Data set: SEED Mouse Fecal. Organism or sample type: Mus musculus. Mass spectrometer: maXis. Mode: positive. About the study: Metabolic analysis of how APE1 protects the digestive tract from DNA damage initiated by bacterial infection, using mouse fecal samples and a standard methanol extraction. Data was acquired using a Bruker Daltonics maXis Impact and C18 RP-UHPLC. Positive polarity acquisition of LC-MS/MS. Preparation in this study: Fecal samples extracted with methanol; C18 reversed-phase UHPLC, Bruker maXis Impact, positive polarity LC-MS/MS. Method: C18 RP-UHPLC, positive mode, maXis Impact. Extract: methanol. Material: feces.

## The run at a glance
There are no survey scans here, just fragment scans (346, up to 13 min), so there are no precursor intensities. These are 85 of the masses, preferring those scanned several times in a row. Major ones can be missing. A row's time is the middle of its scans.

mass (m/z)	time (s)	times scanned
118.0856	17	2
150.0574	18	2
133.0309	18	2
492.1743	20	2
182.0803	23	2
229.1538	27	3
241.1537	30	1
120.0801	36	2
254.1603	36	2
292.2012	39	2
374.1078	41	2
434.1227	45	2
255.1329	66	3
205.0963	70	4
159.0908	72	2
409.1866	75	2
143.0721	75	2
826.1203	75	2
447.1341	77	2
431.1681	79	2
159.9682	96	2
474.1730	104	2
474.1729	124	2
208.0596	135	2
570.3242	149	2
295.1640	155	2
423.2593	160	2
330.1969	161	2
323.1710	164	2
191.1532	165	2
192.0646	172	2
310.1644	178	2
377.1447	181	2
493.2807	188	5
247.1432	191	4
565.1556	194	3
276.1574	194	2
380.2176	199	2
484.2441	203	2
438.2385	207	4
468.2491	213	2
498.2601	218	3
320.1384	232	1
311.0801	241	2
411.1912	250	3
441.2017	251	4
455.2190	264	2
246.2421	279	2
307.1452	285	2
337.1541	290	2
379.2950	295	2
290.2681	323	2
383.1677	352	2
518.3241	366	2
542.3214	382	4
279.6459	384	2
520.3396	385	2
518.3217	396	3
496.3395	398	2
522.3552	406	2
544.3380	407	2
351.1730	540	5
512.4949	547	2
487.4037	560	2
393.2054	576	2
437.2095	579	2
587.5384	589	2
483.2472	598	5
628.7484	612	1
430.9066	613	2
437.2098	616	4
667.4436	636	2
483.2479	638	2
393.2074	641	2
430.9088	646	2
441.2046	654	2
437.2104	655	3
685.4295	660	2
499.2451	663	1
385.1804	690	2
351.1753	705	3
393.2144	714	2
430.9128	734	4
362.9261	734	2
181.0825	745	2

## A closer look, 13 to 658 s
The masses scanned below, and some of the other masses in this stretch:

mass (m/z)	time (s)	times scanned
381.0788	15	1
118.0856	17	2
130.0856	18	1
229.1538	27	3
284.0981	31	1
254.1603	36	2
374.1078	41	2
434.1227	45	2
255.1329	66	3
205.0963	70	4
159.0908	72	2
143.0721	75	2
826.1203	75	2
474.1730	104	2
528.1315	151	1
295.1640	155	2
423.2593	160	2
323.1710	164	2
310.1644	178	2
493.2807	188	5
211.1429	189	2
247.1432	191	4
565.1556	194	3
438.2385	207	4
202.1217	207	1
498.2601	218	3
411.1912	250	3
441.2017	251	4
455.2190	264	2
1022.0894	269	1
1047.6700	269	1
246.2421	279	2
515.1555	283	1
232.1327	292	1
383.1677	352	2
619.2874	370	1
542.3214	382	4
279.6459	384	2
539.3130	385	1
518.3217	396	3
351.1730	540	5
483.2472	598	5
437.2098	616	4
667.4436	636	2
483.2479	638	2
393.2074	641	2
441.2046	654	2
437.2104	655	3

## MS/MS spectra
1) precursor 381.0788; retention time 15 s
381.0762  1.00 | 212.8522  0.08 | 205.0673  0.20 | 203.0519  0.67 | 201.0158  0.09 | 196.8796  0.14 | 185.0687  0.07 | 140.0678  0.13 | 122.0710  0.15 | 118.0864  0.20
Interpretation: Mass differences fit C6H12O6 to 201.0158. By mass alone: 118.0864 C5H12NO2+. No formula scored well. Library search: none.

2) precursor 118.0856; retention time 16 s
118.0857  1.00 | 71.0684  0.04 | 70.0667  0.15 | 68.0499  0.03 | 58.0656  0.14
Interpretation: Mass differences fit C2H4O2 to 58.0656. Assigned product ions: 68.0499 C4H6N+, 58.0656 C3H8N+. The ion is C5H12NO2+.

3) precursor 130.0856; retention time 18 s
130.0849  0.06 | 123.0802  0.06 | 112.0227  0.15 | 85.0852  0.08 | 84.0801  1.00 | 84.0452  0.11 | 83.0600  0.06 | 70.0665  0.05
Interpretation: Mass differences fit CH2O2 to 84.0801. Fragment formulas: 84.0801 C5H10N+, 84.0452 C4H6NO+. Tentatively Pipecolic acid, O=C(O)C1CCCCN1 (C6H11NO2, [M+H]+). (p = 0.67). Likely class: Carboxylic acids and derivatives.
Possible structures for C6H11NO2 [M+H]+ (probability): 67% Pipecolic acid, O=C(O)C1CCCCN1; 33% not listed

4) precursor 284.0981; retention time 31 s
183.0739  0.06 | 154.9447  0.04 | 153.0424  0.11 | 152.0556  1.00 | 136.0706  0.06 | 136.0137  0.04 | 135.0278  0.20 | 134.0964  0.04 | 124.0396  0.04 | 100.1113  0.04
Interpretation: Mass differences fit C5H8O4 to 152.0556. Assigned ions: 136.0706 C3H10N3O3+, 124.0396 C6H6NO2+. Likely Guanosine, Nc1nc2c(ncn2C2OC(CO)C(O)C2O)c(=O)[nH]1 (C10H13N5O5, [M+H]+). (p = 0.72).
Possible structures for C10H13N5O5 [M+H]+ (probability): 72% Guanosine, Nc1nc2c(ncn2C2OC(CO)C(O)C2O)c(=O)[nH]1; 28% not listed

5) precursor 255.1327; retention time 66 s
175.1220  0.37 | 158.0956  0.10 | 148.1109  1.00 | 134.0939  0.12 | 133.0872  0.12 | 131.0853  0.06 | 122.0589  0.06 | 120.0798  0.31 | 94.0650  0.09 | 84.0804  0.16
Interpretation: Assigned product ions: 175.1220 C11H15N2+, 148.1109 C10H14N+. Likely formula C12H18N2O4 ([M+H]+, ion C12H19N2O4+). (p = 0.89)

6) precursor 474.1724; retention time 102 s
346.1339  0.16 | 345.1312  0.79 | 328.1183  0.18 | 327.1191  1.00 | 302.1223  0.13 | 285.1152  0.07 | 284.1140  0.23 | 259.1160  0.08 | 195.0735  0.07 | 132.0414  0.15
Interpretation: Mass differences fit C5H7NO3 to 345.1312. Likely Folinic acid, Nc1nc(=O)c2c([nH]1)NCC(CNc1ccc(C(=O)NC(CCC(=O)O)C(=O)O)cc1)N2C=O (C20H23N7O7, [M+H]+). (p = 0.75). Likely class: Carboxylic acids and derivatives.
Possible structures for C20H23N7O7 [M+H]+ (probability): 75% Folinic acid, Nc1nc(=O)c2c([nH]1)NCC(CNc1ccc(C(=O)NC(CCC(=O)O)C(=O)O)cc1)N2C=O; 5% CN1C(=O)c2nc(N)nc(=O)n2CC1CNc1ccc(C(=O)NC(CCC(=O)O)C(=O)O)cc1; 3% 10-Formyltetrahydrofolate, Nc1nc2c(c(=O)[nH]1)NC(CN(C=O)c1ccc(C(=O)NC(CCC(=O)O)C(=O)O)cc1)CN2; 17% not listed

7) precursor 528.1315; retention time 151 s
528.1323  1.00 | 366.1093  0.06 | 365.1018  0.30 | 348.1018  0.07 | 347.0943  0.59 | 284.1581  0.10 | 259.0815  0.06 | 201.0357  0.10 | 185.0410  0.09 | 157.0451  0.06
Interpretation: Fragments: 348.1018 C15H19NNaO7+, 201.0357 C6H10NaO6+, 185.0410 C6H10NaO5+. Likely formula C20H27NO14 ([M+Na]+, ion C20H27NNaO14+). (p = 0.90).
Possible structures for C20H27NO14 [M+Na]+ (probability): 23% DIBOA + O-Hex-Hex, O=C1C(OC2OC(CO)C(OC3OC(CO)C(O)C(O)C3O)C(O)C2O)Oc2ccccc2N1O; 14% O=C1C(OC2OC(COC3OC(CO)C(O)C(O)C3O)C(O)C(O)C2O)Oc2ccccc2N1O (in silico); 63% not listed

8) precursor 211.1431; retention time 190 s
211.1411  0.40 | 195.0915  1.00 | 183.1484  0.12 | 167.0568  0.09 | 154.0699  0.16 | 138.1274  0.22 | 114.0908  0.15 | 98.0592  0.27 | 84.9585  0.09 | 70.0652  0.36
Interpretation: Mass differences fit CO to 183.1484. Fragment formulas: 138.1274 C9H16N+, 98.0592 C5H8NO+, 70.0652 C4H8N+. The ion is C11H19N2O2+.

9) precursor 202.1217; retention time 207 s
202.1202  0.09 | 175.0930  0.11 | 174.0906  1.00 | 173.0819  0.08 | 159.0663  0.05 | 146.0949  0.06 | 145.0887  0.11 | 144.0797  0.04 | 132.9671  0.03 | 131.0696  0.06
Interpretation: Mass differences fit C2H4 to 174.0906. Assigned product ions: 174.0906 C11H12NO+, 146.0949 C10H12N+. Tentatively 6-ethoxy-2,4-dimethylquinoline, CCOc1ccc2nc(C)cc(C)c2c1 (C13H15NO, [M+H]+). (p = 0.68). Likely class: Quinolines and derivatives.
Possible structures for C13H15NO [M+H]+ (probability): 68% 6-ethoxy-2,4-dimethylquinoline, CCOc1ccc2nc(C)cc(C)c2c1; 32% not listed

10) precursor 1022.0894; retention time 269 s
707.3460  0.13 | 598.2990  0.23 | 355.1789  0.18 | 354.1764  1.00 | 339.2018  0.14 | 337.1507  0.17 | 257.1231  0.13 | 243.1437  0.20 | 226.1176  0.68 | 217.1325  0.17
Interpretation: No formula scored well. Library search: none.

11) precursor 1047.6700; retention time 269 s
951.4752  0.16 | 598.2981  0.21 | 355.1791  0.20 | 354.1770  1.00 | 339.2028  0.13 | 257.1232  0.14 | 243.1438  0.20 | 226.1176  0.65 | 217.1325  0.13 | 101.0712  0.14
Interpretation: By mass alone: 101.0712 C4H9N2O+. No formula scored well. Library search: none.

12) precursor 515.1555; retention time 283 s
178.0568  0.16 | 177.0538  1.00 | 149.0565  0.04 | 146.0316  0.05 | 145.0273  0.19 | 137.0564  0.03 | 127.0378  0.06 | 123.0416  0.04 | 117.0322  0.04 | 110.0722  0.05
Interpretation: Peaks explained: 177.0538 C10H9O3+, 145.0273 C9H5O2+, 127.0378 C6H7O3+. Tentative composition C26H27O11+. (p = 0.90).
Possible structures for C26H28O12 [M+H-H2O]+ (probability): 9% COc1cc(C=CC(=O)OC2C(O)C(O)C(O)C(OC(=O)C=Cc3ccc(O)c(OC)c3)C2O)ccc1O; 6% COc1cc(C=CC(=O)OC2C(O)C(O)C(OC(=O)C=Cc3ccc(O)c(OC)c3)C(O)C2O)ccc1O; 85% not listed

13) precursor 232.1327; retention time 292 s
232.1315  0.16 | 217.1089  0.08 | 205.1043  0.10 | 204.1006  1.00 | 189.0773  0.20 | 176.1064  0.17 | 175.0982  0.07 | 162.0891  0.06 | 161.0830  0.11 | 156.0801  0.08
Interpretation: Mass differences fit C2H4 to 204.1006. Formula candidates: C14H18NO2+, score 0.88. The first would be C14H17NO2 as [M+H]+. Under C14H18NO2+: assigned ions: 204.1006 C12H14NO2+, 176.1064 C11H14NO+. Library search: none.

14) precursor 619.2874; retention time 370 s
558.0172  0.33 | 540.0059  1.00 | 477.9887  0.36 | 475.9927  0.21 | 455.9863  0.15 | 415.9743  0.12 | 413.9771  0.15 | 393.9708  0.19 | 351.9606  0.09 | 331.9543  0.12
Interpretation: Tentative composition C27H49NaO12P+. This ion alone may not settle the call. Much of the strong signal is not assigned to this ion.

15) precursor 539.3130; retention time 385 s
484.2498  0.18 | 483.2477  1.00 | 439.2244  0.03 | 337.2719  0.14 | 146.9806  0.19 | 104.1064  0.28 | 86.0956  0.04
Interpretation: Mass differences fit C4H8 to 483.2477. By mass alone: 104.1064 C5H14NO+. Often a marker: 104.1064 (choline); isomers are possible. No formula scored well. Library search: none.

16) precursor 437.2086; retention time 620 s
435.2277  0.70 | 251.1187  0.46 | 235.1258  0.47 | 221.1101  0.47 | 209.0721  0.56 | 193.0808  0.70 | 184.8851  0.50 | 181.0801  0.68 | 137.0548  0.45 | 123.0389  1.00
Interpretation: Tentative composition C21H34NaO8+. A better scan would help confirm this. Much of the strong signal is not assigned to this ion.

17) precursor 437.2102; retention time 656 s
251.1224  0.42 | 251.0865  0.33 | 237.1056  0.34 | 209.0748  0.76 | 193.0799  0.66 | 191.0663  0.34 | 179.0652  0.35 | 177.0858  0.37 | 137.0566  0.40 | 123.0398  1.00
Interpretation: No formula scored well. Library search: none.

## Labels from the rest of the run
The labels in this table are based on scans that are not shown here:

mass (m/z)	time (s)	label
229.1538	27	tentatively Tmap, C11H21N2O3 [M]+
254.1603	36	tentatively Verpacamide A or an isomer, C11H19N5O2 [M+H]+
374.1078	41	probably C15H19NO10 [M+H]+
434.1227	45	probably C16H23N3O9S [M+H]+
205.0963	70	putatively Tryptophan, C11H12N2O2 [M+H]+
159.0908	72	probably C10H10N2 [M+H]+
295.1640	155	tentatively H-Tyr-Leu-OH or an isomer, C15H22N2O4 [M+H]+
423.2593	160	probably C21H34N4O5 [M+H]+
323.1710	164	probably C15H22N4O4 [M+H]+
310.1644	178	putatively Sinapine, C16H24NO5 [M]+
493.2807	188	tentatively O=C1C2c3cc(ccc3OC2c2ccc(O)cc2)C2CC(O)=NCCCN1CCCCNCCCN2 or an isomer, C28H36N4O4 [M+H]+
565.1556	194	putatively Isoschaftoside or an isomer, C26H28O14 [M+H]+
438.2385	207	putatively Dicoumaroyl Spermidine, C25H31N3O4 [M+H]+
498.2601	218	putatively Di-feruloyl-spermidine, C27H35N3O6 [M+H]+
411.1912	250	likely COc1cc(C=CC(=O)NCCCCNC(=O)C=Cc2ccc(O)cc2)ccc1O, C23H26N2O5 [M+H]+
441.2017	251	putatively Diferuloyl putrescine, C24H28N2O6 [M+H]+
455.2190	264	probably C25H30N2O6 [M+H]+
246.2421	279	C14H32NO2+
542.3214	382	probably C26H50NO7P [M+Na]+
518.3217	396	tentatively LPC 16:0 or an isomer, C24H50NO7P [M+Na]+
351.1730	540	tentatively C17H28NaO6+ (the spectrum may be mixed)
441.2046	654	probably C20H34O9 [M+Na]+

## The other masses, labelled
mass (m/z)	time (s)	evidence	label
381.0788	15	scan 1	unknown
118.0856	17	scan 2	probably C5H12NO2+
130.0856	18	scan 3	tentatively Pipecolic acid, C6H11NO2 [M+H]+
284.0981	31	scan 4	likely Guanosine, C10H13N5O5 [M+H]+
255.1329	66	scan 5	probably C12H18N2O4 [M+H]+
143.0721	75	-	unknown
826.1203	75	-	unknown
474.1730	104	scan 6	likely Folinic acid, C20H23N7O7 [M+H]+
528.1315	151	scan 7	probably C20H27NO14 [M+Na]+
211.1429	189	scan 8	probably C11H19N2O2+
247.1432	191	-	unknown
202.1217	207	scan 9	tentatively 6-ethoxy-2,4-dimethylquinoline, C13H15NO [M+H]+
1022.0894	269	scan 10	unknown
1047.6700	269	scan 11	unknown
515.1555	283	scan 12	tentatively C26H27O11+
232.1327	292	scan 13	unknown
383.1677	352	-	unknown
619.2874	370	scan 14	tentatively C27H49NaO12P+ (the spectrum may be mixed)
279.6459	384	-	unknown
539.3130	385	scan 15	unknown
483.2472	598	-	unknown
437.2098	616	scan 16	tentatively C21H34NaO8+ (the spectrum may be mixed)
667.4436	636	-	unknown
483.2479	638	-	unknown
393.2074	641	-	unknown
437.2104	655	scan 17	unknown